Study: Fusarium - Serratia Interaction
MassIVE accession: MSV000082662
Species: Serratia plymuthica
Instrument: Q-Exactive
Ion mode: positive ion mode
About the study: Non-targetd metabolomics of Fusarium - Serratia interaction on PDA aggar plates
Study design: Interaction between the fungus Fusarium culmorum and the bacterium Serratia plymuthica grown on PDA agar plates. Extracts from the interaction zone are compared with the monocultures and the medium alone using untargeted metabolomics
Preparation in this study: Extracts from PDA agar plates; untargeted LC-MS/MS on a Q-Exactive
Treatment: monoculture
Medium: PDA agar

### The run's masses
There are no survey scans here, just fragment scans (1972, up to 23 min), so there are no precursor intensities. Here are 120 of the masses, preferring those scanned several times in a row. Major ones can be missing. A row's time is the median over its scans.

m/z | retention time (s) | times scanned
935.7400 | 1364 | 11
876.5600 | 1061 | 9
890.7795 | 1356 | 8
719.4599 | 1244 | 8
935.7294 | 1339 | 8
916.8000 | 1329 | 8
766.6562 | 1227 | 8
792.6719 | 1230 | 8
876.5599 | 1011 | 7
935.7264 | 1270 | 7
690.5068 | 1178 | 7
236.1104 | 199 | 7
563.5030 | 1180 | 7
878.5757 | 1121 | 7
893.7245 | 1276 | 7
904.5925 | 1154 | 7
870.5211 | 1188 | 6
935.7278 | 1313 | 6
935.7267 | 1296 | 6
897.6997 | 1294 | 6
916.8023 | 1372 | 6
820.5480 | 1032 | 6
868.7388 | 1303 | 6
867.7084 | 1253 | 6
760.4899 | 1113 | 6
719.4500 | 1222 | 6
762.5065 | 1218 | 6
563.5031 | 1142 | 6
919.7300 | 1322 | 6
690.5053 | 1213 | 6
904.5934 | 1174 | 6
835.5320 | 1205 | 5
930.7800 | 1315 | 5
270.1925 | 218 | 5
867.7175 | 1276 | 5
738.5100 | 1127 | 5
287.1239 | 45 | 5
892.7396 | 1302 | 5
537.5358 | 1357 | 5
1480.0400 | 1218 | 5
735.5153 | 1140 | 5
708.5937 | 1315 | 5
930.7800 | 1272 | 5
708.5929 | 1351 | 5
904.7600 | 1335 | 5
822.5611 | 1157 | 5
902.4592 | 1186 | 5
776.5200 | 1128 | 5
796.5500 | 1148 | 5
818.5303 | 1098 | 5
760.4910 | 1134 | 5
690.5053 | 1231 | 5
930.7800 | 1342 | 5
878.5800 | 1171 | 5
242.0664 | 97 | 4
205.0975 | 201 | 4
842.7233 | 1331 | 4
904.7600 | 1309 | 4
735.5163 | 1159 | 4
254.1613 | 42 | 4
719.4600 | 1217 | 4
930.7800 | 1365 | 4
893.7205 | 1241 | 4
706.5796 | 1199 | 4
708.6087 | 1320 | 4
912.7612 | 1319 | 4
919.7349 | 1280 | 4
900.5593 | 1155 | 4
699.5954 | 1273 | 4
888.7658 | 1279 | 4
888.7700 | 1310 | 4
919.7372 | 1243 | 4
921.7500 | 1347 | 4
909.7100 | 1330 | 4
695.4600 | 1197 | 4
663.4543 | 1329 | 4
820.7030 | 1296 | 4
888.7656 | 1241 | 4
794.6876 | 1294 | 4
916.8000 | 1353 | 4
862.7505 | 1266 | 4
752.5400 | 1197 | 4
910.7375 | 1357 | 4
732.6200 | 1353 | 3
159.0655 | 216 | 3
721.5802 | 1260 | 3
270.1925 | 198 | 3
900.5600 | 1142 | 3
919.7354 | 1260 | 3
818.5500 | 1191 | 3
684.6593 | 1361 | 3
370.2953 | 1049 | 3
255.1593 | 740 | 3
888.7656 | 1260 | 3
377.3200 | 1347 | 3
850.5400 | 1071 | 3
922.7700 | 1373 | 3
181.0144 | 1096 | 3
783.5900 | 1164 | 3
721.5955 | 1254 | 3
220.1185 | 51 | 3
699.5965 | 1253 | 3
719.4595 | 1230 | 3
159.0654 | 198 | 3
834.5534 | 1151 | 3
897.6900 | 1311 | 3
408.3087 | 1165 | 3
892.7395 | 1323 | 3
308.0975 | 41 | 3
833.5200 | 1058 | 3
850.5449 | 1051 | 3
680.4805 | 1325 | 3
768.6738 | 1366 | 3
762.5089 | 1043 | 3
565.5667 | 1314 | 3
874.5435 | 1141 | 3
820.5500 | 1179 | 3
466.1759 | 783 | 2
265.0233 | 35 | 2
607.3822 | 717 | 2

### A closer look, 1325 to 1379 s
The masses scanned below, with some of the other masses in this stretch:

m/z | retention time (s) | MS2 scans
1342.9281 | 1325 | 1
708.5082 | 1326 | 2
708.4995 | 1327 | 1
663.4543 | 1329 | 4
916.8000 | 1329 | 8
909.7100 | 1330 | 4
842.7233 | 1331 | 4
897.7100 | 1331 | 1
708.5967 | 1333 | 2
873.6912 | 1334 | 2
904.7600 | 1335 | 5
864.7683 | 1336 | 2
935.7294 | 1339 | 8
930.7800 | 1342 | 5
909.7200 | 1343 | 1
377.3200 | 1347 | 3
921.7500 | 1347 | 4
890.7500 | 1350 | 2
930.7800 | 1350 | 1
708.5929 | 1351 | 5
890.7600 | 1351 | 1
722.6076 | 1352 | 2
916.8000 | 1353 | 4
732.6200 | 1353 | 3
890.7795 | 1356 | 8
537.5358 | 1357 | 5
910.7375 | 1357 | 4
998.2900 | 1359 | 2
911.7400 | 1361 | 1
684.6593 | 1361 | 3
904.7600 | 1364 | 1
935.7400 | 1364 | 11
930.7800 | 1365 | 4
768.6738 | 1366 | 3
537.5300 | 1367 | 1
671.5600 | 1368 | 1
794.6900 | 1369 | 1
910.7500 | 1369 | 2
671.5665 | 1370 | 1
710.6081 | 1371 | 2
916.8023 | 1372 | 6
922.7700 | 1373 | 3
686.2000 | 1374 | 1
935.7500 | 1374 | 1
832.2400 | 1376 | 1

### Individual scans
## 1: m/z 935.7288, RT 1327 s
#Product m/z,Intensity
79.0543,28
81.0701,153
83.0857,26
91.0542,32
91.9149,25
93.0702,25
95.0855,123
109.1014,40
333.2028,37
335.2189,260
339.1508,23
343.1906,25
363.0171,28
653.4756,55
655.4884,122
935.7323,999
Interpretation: Best ion formula, uncertain: C57H100NaO8+.
Peaks:
  79.0543 = C6H7+
  81.0701 = C6H9+
  83.0857 = C6H11+
  91.0542 = C7H7+
  93.0702 = C7H9+
  95.0855 = C7H11+
  109.1014 = C8H13+
  333.2028 = C18H30NaO4+
  335.2189 = C18H32NaO4+
  343.1906 = C21H27O4+
  655.4884 = C39H68NaO6+
  935.7323 = C57H100NaO8+ (precursor)

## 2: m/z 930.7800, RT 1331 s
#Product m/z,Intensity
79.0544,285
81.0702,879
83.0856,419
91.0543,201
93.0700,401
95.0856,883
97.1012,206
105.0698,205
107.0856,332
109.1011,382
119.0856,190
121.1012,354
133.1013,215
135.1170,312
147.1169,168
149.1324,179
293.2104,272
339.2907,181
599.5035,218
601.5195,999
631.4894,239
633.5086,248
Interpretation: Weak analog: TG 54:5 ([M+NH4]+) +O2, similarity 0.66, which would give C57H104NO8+. Fragments with one fitting formula: 149.1324 C11H17+, 147.1169 C11H15+, 135.1170 C10H15+, 133.1013 C10H13+, 121.1012 C9H13+, 119.0856 C9H11+, 109.1011 C8H13+, 107.0856 C8H11+, 105.0698 C8H9+, 97.1012 C7H13+, 95.0856 C7H11+, 93.0700 C7H9+, 91.0543 C7H7+, 83.0856 C6H11+, 81.0702 C6H9+, 79.0544 C6H7+. Often a marker: 91.0543 (benzyl or tropylium); isomers are possible.

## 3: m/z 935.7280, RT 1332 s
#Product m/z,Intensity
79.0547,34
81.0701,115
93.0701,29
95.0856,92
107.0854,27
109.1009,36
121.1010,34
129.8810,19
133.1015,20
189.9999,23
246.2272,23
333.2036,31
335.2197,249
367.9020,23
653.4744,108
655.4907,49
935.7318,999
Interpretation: Best ion formula, uncertain: C57H100NaO8+.
Peaks:
  79.0547 = C6H7+
  81.0701 = C6H9+
  93.0701 = C7H9+
  95.0856 = C7H11+
  107.0854 = C8H11+
  109.1009 = C8H13+
  121.1010 = C9H13+
  133.1015 = C10H13+
  333.2036 = C18H30NaO4+
  335.2197 = C18H32NaO4+
  653.4744 = C39H66NaO6+
  935.7318 = C57H100NaO8+ (precursor)

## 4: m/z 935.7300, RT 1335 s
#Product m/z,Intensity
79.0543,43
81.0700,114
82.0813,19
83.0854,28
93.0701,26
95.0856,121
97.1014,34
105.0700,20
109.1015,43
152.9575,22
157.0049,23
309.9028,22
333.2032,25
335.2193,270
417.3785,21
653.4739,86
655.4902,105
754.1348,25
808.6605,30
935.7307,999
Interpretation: Best ion formula, uncertain: C57H100NaO8+.
Peaks:
  79.0543 = C6H7+
  81.0700 = C6H9+
  83.0854 = C6H11+
  93.0701 = C7H9+
  95.0856 = C7H11+
  97.1014 = C7H13+
  105.0700 = C8H9+
  109.1015 = C8H13+
  333.2032 = C18H30NaO4+
  335.2193 = C18H32NaO4+
  653.4739 = C39H66NaO6+
  655.4902 = C39H68NaO6+
  808.6605 = C52H88O6+•
  935.7307 = C57H100NaO8+ (precursor)

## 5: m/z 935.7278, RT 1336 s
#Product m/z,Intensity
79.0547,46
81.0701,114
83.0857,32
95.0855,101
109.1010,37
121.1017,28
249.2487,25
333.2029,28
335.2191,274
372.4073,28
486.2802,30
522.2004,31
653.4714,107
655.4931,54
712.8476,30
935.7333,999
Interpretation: Best ion formula, uncertain: C57H100NaO8+.
Peaks:
  79.0547 = C6H7+
  81.0701 = C6H9+
  83.0857 = C6H11+
  95.0855 = C7H11+
  109.1010 = C8H13+
  121.1017 = C9H13+
  333.2029 = C18H30NaO4+
  335.2191 = C18H32NaO4+
  935.7333 = C57H100NaO8+ (precursor)

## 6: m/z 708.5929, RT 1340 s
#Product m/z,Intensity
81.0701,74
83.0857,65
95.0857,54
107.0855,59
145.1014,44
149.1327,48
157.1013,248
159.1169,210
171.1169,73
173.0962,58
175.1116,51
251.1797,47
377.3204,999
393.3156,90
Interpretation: C46H78NO4+; most likely C46H74O4 as [M+NH4]+. No structure assigned. Likely class: Steroids and steroid derivatives.
Peaks:
  81.0701 = C6H9+
  83.0857 = C6H11+
  95.0857 = C7H11+
  107.0855 = C8H11+
  145.1014 = C11H13+
  149.1327 = C11H17+
  157.1013 = C12H13+
  159.1169 = C12H15+
  171.1169 = C13H15+
  173.0962 = C12H13O+
  175.1116 = C12H15O+
  251.1797 = C19H23+
  377.3204 = C28H41+
  393.3156 = C28H41O+
Structure candidates for C46H74O4 [M+NH4]+, most likely first:
  CCCCCC=CCC=CCCCCCCCC(=O)OC1CCC2(C)C3CCC4(C)C(C(C)C=CC(C)C(C)C)CCC4C34C=CC2(C1)OO4 0.24
  Erinarol C, CCC=CCC=CCC=CCCCCCCCC(=O)OC1C=C2C3CCC(C(C)C=CC(C)C(C)C)C3(C)CCC2C2(C)CCC(O)CC12O 0.04
  not listed 0.72

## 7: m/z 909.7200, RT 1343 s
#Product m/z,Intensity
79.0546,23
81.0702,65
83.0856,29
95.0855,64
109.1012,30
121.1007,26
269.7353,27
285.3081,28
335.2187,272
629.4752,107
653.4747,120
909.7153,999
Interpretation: Best ion formula, uncertain: C55H98NaO8+.
Peaks:
  79.0546 = C6H7+
  81.0702 = C6H9+
  83.0856 = C6H11+
  95.0855 = C7H11+
  109.1012 = C8H13+
  121.1007 = C9H13+
  335.2187 = C18H32NaO4+
  653.4747 = C39H66NaO6+
  909.7153 = C55H98NaO8+ (precursor)

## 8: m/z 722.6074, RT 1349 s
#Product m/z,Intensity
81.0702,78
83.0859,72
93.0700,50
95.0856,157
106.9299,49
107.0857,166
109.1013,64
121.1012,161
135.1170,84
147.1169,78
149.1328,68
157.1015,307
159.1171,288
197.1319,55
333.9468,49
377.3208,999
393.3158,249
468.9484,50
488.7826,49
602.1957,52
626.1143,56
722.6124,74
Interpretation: Best ion formula, uncertain: C47H80NO4+.
Peaks:
  81.0702 = C6H9+
  83.0859 = C6H11+
  93.0700 = C7H9+
  95.0856 = C7H11+
  107.0857 = C8H11+
  109.1013 = C8H13+
  121.1012 = C9H13+
  135.1170 = C10H15+
  147.1169 = C11H15+
  149.1328 = C11H17+
  157.1015 = C12H13+
  159.1171 = C12H15+
  197.1319 = C15H17+
  377.3208 = C28H41+
  393.3158 = C28H41O+
  722.6124 = C47H80NO4+ (precursor)

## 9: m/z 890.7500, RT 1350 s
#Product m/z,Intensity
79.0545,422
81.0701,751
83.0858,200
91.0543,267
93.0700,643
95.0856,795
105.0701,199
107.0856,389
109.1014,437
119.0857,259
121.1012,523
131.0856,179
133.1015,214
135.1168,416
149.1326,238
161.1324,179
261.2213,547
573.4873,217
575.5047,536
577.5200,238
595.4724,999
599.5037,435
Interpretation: Fragments with one fitting formula: 161.1324 C12H17+, 149.1326 C11H17+, 135.1168 C10H15+, 133.1015 C10H13+, 131.0856 C10H11+, 121.1012 C9H13+, 119.0857 C9H11+, 109.1014 C8H13+, 107.0856 C8H11+, 105.0701 C8H9+, 95.0856 C7H11+, 93.0700 C7H9+, 91.0543 C7H7+, 83.0858 C6H11+, 81.0701 C6H9+, 79.0545 C6H7+. Often a marker: 91.0543 (benzyl or tropylium); isomers are possible.

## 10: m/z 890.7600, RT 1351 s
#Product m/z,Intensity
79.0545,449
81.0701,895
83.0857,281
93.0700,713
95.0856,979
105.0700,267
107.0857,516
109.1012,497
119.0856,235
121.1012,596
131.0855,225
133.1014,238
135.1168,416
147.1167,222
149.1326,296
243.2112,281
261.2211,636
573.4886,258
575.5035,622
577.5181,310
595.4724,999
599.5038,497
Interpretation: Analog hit: TG 55:7 | [M+NH4]+ | delta -18.0106 | -H2O. 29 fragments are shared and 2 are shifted. That gives C58H100NO5+. The scaffold is a hypothesis.
Peaks:
  79.0545 = C6H7+
  93.0700 = C7H9+
  95.0856 = C7H11+
  105.0700 = C8H9+
  107.0857 = C8H11+
  109.1012 = C8H13+
  119.0856 = C9H11+
  121.1012 = C9H13+
  131.0855 = C10H11+
  133.1014 = C10H13+
  135.1168 = C10H15+
  147.1167 = C11H15+
  149.1326 = C11H17+
  243.2112 = C18H27+
  261.2211 = C18H29O+
  595.4724 = C39H63O4+

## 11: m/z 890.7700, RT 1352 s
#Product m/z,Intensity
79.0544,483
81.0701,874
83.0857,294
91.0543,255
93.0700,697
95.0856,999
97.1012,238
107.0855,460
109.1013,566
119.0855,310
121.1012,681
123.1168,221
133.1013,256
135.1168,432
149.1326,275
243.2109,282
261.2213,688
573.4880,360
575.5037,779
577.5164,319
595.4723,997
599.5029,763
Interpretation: Best ion formula, uncertain: C55H102NO7+.

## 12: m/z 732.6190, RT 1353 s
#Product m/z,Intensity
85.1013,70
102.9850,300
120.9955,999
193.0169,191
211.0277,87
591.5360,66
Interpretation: Best ion formula, uncertain: C42H86NO6S+.
Peaks:
  85.1013 = C6H13+
  102.9850 = C3H3O2S+
  120.9955 = C3H5O3S+
  193.0169 = C6H9O5S+
  211.0277 = C6H11O6S+
Structure candidates for C42H82O6S [M+NH4]+, most likely first:
  octadecyl 3-(3-octadecoxy-3-oxopropyl)sulfonylpropanoate, CCCCCCCCCCCCCCCCCCOC(=O)CCS(=O)(=O)CCC(=O)OCCCCCCCCCCCCCCCCCC 0.12
  not listed 0.88

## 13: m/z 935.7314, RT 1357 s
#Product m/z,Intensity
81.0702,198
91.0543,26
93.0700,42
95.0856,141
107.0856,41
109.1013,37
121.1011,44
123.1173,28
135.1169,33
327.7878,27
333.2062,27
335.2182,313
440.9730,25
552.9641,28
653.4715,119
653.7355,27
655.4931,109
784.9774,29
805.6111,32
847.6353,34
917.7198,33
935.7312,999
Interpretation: Best ion formula, uncertain: C57H100NaO8+.
Peaks:
  81.0702 = C6H9+
  91.0543 = C7H7+
  93.0700 = C7H9+
  95.0856 = C7H11+
  107.0856 = C8H11+
  109.1013 = C8H13+
  121.1011 = C9H13+
  123.1173 = C9H15+
  135.1169 = C10H15+
  333.2062 = C20H29O4+
  335.2182 = C18H32NaO4+
  917.7198 = C57H98NaO7+
  935.7312 = C57H100NaO8+ (precursor)

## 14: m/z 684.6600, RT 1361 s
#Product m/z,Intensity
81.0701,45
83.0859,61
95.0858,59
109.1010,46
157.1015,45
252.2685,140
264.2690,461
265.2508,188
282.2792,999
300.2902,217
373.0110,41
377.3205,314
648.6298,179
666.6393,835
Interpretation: Fragments with one fitting formula: 95.0858 C7H11+, 83.0859 C6H11+.

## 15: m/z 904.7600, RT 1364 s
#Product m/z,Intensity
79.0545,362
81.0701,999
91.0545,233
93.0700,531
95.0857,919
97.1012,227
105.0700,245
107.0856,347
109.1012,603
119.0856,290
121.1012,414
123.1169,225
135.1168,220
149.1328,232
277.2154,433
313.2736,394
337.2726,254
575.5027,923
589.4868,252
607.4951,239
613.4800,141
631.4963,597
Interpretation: Formula C55H98O8 ([M+NH4]+), rings plus double bonds: 7. No structure assigned.
Peaks:
  79.0545 = C6H7+
  81.0701 = C6H9+
  91.0545 = C7H7+
  93.0700 = C7H9+
  95.0857 = C7H11+
  97.1012 = C7H13+
  105.0700 = C8H9+
  107.0856 = C8H11+
  109.1012 = C8H13+
  119.0856 = C9H11+
  121.1012 = C9H13+
  123.1169 = C9H15+
  135.1168 = C10H15+
  149.1328 = C11H17+
  277.2154 = C18H29O2+
  313.2736 = C19H37O3+
  337.2726 = C21H37O3+
  575.5027 = C37H67O4+
  607.4951 = C37H67O6+
  631.4963 = C39H67O6+

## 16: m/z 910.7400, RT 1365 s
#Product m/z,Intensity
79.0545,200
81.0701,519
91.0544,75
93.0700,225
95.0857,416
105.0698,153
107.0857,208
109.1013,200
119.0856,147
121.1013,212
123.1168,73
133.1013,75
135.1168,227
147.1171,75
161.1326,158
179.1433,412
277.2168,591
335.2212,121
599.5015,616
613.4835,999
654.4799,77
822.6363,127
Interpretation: Fragments with one fitting formula: 161.1326 C12H17+, 147.1171 C11H15+, 135.1168 C10H15+, 133.1013 C10H13+, 123.1168 C9H15+, 121.1013 C9H13+, 119.0856 C9H11+, 109.1013 C8H13+, 107.0857 C8H11+, 105.0698 C8H9+, 95.0857 C7H11+, 93.0700 C7H9+, 91.0544 C7H7+, 81.0701 C6H9+, 79.0545 C6H7+.

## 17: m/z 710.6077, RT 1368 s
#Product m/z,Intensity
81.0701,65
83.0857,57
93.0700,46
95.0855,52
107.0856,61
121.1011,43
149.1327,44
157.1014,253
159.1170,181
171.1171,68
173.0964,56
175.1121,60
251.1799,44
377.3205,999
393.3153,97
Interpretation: C46H80NO4+; most likely C46H76O4 as [M+NH4]+. No structure assigned.
Peaks:
  81.0701 = C6H9+
  83.0857 = C6H11+
  93.0700 = C7H9+
  95.0855 = C7H11+
  107.0856 = C8H11+
  121.1011 = C9H13+
  149.1327 = C11H17+
  157.1014 = C12H13+
  159.1170 = C12H15+
  171.1171 = C13H15+
  173.0964 = C12H13O+
  175.1121 = C12H15O+
  251.1799 = C19H23+
  377.3205 = C28H41+
  393.3153 = C28H41O+
Structure candidates for C46H76O4 [M+NH4]+, most likely first:
  CCCCCC=CCC=CCCCCCCCC(=O)OC1C=C2C3CCC(C(C)C=CC(C)C(C)C)C3(C)CCC2C2(C)CCC(O)CC12O 0.06
  CCCCCCCCC=CCCCCCCCC(=O)OC1CCC2(C)C3CCC4(C)C(C(C)C=CC(C)C(C)C)CCC4C34C=CC2(C1)OO4 (in silico) 0.06
  CCCCCCCCC=CCCCCCCCC(=O)OC1C2=C(CCC3(C)C2CCC3C(C)C=CC(C)C(C)C)C2(C)CCC(O)CC23OC13 (in silico) 0.04
  not listed 0.84

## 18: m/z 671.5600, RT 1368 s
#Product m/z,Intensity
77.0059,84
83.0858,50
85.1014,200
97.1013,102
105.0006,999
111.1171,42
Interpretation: Best ion formula, uncertain: C40H79O5S+.
Peaks:
  77.0059 = C2H5OS+
  83.0858 = C6H11+
  85.1014 = C6H13+
  97.1013 = C7H13+
  105.0006 = C3H5O2S+
  111.1171 = C8H15+

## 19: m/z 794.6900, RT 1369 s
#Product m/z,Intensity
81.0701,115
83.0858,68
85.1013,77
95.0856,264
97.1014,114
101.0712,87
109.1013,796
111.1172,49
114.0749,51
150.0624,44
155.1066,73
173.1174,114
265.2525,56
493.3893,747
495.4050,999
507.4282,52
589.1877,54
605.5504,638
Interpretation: Best ion formula, uncertain: C48H92NO7+.
Peaks:
  81.0701 = C6H9+
  83.0858 = C6H11+
  85.1013 = C6H13+
  95.0856 = C7H11+
  97.1014 = C7H13+
  109.1013 = C8H13+
  111.1172 = C8H15+
  155.1066 = C9H15O2+
  173.1174 = C9H17O3+
  265.2525 = C18H33O+
  493.3893 = C30H53O5+
  495.4050 = C30H55O5+
  605.5504 = C39H73O4+

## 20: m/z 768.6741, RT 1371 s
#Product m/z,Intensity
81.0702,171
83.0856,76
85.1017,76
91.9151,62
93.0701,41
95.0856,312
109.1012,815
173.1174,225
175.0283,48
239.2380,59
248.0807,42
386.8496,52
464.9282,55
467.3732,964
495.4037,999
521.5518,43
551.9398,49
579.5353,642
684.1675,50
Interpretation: Best ion formula, uncertain: C46H90NO7+.
Peaks:
  81.0702 = C6H9+
  83.0856 = C6H11+
  85.1017 = C6H13+
  93.0701 = C7H9+
  95.0856 = C7H11+
  109.1012 = C8H13+
  173.1174 = C9H17O3+
  239.2380 = C16H31O+
  467.3732 = C28H51O5+
  495.4037 = C30H55O5+
  579.5353 = C37H71O4+

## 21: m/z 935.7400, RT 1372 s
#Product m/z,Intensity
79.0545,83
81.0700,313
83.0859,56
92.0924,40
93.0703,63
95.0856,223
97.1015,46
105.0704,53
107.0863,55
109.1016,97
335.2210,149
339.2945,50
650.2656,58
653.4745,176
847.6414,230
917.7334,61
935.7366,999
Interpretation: Fragments with one fitting formula: 109.1016 C8H13+, 107.0863 C8H11+, 105.0704 C8H9+, 97.1015 C7H13+, 95.0856 C7H11+, 93.0703 C7H9+, 83.0859 C6H11+, 81.0700 C6H9+, 79.0545 C6H7+.

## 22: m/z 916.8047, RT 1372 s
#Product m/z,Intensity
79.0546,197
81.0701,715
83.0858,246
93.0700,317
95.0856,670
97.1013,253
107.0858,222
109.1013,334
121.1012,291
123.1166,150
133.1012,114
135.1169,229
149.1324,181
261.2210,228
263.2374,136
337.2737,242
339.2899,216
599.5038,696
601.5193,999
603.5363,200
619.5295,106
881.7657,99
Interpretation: Fragments with one fitting formula: 149.1324 C11H17+, 135.1169 C10H15+, 133.1012 C10H13+, 123.1166 C9H15+, 121.1012 C9H13+, 109.1013 C8H13+, 107.0858 C8H11+, 97.1013 C7H13+, 95.0856 C7H11+, 93.0700 C7H9+, 83.0858 C6H11+, 81.0701 C6H9+, 79.0546 C6H7+.

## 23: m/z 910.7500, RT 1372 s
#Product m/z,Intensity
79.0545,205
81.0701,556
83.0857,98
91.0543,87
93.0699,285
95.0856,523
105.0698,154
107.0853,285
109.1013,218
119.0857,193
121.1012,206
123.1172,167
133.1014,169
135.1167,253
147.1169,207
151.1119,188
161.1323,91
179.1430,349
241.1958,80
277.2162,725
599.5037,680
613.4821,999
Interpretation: Best ion formula, uncertain: C57H100NO7+.
Peaks:
  79.0545 = C6H7+
  81.0701 = C6H9+
  83.0857 = C6H11+
  91.0543 = C7H7+
  93.0699 = C7H9+
  95.0856 = C7H11+
  105.0698 = C8H9+
  107.0853 = C8H11+
  109.1013 = C8H13+
  119.0857 = C9H11+
  121.1012 = C9H13+
  123.1172 = C9H15+
  133.1014 = C10H13+
  135.1167 = C10H15+
  147.1169 = C11H15+
  151.1119 = C10H15O+
  161.1323 = C12H17+
  179.1430 = C12H19O+
  241.1958 = C18H25+
  277.2162 = C18H29O2+
  599.5037 = C39H67O4+
  613.4821 = C39H65O5+

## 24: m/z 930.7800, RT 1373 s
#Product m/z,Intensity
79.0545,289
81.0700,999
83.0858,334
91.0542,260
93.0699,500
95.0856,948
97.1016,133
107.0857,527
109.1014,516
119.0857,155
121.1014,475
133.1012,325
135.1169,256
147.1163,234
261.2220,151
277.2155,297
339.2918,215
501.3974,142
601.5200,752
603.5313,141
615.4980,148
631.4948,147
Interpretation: Best ion formula, uncertain: C57H104NO8+. Likely class: Glycerolipids. A better scan would help confirm this.
Peaks:
  79.0545 = C6H7+
  81.0700 = C6H9+
  83.0858 = C6H11+
  91.0542 = C7H7+
  93.0699 = C7H9+
  95.0856 = C7H11+
  97.1016 = C7H13+
  107.0857 = C8H11+
  109.1014 = C8H13+
  119.0857 = C9H11+
  121.1014 = C9H13+
  133.1012 = C10H13+
  135.1169 = C10H15+
  147.1163 = C11H15+
  261.2220 = C18H29O+
  277.2155 = C18H29O2+
  339.2918 = C24H37N+•
  501.3974 = C35H51NO+•
  601.5200 = C39H69O4+
  615.4980 = C39H67O5+
  631.4948 = C39H67O6+

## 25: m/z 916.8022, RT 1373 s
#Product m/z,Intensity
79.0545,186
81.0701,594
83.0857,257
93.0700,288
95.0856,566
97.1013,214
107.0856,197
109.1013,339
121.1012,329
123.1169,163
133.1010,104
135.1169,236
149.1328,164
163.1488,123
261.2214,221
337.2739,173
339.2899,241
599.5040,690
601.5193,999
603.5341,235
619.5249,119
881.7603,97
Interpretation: Best ion formula, uncertain: C57H106NO7+.
Peaks:
  79.0545 = C6H7+
  81.0701 = C6H9+
  83.0857 = C6H11+
  93.0700 = C7H9+
  95.0856 = C7H11+
  97.1013 = C7H13+
  107.0856 = C8H11+
  109.1013 = C8H13+
  121.1012 = C9H13+
  123.1169 = C9H15+
  133.1010 = C10H13+
  135.1169 = C10H15+
  149.1328 = C11H17+
  163.1488 = C12H19+
  261.2214 = C18H29O+
  337.2739 = C21H37O3+
  339.2899 = C21H39O3+
  599.5040 = C39H67O4+
  601.5193 = C39H69O4+
  603.5341 = C39H71O4+
  881.7603 = C57H101O6+

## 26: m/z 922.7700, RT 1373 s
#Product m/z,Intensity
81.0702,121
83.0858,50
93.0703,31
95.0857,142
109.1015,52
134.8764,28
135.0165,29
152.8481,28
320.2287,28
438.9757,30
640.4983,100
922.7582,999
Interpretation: Fragments with one fitting formula: 109.1015 C8H13+, 95.0857 C7H11+, 93.0703 C7H9+, 83.0858 C6H11+, 81.0702 C6H9+.

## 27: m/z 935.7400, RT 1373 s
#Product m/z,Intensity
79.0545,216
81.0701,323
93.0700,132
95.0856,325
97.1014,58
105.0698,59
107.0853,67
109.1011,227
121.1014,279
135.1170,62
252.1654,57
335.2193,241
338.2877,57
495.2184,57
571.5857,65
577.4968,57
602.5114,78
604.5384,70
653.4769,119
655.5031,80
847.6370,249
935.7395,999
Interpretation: Fragments with one fitting formula: 135.1170 C10H15+, 121.1014 C9H13+, 109.1011 C8H13+, 107.0853 C8H11+, 105.0698 C8H9+, 97.1014 C7H13+, 95.0856 C7H11+, 93.0700 C7H9+, 81.0701 C6H9+, 79.0545 C6H7+.

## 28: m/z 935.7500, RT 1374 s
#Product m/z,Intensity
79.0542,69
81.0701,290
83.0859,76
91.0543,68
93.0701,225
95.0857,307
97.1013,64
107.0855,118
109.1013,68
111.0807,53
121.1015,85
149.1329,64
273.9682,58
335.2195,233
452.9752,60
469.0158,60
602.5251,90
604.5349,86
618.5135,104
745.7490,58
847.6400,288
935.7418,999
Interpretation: Fragments with one fitting formula: 149.1329 C11H17+, 121.1015 C9H13+, 111.0807 C7H11O+, 109.1013 C8H13+, 107.0855 C8H11+, 97.1013 C7H13+, 95.0857 C7H11+, 93.0701 C7H9+, 91.0543 C7H7+, 83.0859 C6H11+, 81.0701 C6H9+, 79.0542 C6H7+. Often a marker: 91.0543 (benzyl or tropylium); isomers are possible.

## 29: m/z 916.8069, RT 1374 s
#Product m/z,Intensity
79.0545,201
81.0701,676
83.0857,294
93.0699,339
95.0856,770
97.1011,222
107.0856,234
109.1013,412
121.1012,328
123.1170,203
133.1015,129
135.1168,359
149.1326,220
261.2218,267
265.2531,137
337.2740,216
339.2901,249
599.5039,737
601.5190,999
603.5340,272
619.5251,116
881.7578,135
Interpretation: Fragments with one fitting formula: 149.1326 C11H17+, 135.1168 C10H15+, 133.1015 C10H13+, 123.1170 C9H15+, 121.1012 C9H13+, 109.1013 C8H13+, 107.0856 C8H11+, 97.1011 C7H13+, 95.0856 C7H11+, 93.0699 C7H9+, 83.0857 C6H11+, 81.0701 C6H9+, 79.0545 C6H7+.

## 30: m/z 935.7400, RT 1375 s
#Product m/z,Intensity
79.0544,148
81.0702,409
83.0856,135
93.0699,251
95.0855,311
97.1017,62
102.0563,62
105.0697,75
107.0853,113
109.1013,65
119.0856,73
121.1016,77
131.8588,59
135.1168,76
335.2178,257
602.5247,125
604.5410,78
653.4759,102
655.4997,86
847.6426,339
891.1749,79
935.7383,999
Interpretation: Fragments with one fitting formula: 135.1168 C10H15+, 121.1016 C9H13+, 119.0856 C9H11+, 109.1013 C8H13+, 107.0853 C8H11+, 105.0697 C8H9+, 97.1017 C7H13+, 95.0855 C7H11+, 93.0699 C7H9+, 83.0856 C6H11+, 81.0702 C6H9+, 79.0544 C6H7+.

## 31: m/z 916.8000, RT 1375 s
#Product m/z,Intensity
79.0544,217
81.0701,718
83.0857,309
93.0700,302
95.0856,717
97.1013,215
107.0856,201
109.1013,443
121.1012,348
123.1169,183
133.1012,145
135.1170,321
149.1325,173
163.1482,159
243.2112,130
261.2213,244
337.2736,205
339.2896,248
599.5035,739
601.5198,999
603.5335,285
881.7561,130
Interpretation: Best ion formula, uncertain: C57H106NO7+.
Peaks:
  79.0544 = C6H7+
  81.0701 = C6H9+
  83.0857 = C6H11+
  93.0700 = C7H9+
  95.0856 = C7H11+
  97.1013 = C7H13+
  107.0856 = C8H11+
  109.1013 = C8H13+
  121.1012 = C9H13+
  123.1169 = C9H15+
  133.1012 = C10H13+
  135.1170 = C10H15+
  149.1325 = C11H17+
  163.1482 = C12H19+
  243.2112 = C18H27+
  261.2213 = C18H29O+
  337.2736 = C21H37O3+
  339.2896 = C21H39O3+
  599.5035 = C39H67O4+
  601.5198 = C39H69O4+
  603.5335 = C39H71O4+
  881.7561 = C57H101O6+

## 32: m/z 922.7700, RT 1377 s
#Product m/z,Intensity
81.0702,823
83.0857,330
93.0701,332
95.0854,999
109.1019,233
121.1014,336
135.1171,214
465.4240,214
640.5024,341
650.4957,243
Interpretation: Fragments with one fitting formula: 135.1171 C10H15+, 121.1014 C9H13+, 109.1019 C8H13+, 95.0854 C7H11+, 93.0701 C7H9+, 83.0857 C6H11+, 81.0702 C6H9+.

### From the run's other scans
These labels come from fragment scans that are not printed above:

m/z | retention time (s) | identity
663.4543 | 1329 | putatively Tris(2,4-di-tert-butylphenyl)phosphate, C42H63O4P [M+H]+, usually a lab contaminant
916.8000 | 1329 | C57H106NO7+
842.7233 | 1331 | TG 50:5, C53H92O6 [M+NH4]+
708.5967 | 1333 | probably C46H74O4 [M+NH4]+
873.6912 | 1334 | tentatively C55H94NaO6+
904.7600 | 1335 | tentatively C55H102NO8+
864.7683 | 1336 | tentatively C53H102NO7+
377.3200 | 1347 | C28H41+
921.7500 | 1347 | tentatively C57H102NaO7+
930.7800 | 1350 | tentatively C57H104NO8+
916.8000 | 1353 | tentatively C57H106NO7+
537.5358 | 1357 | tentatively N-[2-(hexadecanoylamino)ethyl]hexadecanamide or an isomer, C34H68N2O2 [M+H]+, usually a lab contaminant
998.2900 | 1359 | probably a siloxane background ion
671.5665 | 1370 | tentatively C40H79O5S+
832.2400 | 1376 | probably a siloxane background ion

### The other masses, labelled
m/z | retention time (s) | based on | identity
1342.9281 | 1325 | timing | probably [2M+NH4]+ of the molecule that gives 663.4543 (putatively Tris(2,4-di-tert-butylphenyl)phosphate), usually a lab contaminant
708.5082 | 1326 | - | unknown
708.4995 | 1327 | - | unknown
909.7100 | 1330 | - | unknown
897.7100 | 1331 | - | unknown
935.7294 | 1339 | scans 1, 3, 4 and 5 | tentatively C57H100NaO8+
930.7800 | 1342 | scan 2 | unknown
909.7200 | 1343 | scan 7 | tentatively C55H98NaO8+
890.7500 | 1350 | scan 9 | unknown
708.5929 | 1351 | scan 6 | probably C46H74O4 [M+NH4]+
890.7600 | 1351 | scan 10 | C58H100NO5+
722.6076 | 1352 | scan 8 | tentatively C47H80NO4+
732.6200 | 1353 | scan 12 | tentatively C42H86NO6S+
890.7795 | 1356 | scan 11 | perhaps an isotope peak of C55H102NO7+
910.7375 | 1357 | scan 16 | unknown
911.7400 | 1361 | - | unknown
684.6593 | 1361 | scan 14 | unknown
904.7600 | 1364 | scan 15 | probably C55H98O8 [M+NH4]+
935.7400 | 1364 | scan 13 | tentatively C57H100NaO8+
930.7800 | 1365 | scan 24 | tentatively C57H104NO8+
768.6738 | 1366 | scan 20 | tentatively C46H90NO7+
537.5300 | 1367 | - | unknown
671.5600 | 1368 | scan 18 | tentatively C40H79O5S+
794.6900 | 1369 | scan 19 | tentatively C48H92NO7+
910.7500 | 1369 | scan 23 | tentatively C57H100NO7+
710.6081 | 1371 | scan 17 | probably C46H76O4 [M+NH4]+
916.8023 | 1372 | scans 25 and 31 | tentatively C57H106NO7+
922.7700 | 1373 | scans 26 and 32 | unknown
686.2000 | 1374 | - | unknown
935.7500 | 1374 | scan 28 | unknown

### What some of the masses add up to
- At 1329 s, 2 masses probably come from one molecule, putatively Tris(2,4-di-tert-butylphenyl)phosphate (C42H63O4P), usually a lab contaminant: 663.4543 [M+H]+ and 1342.9281 [2M+NH4]+.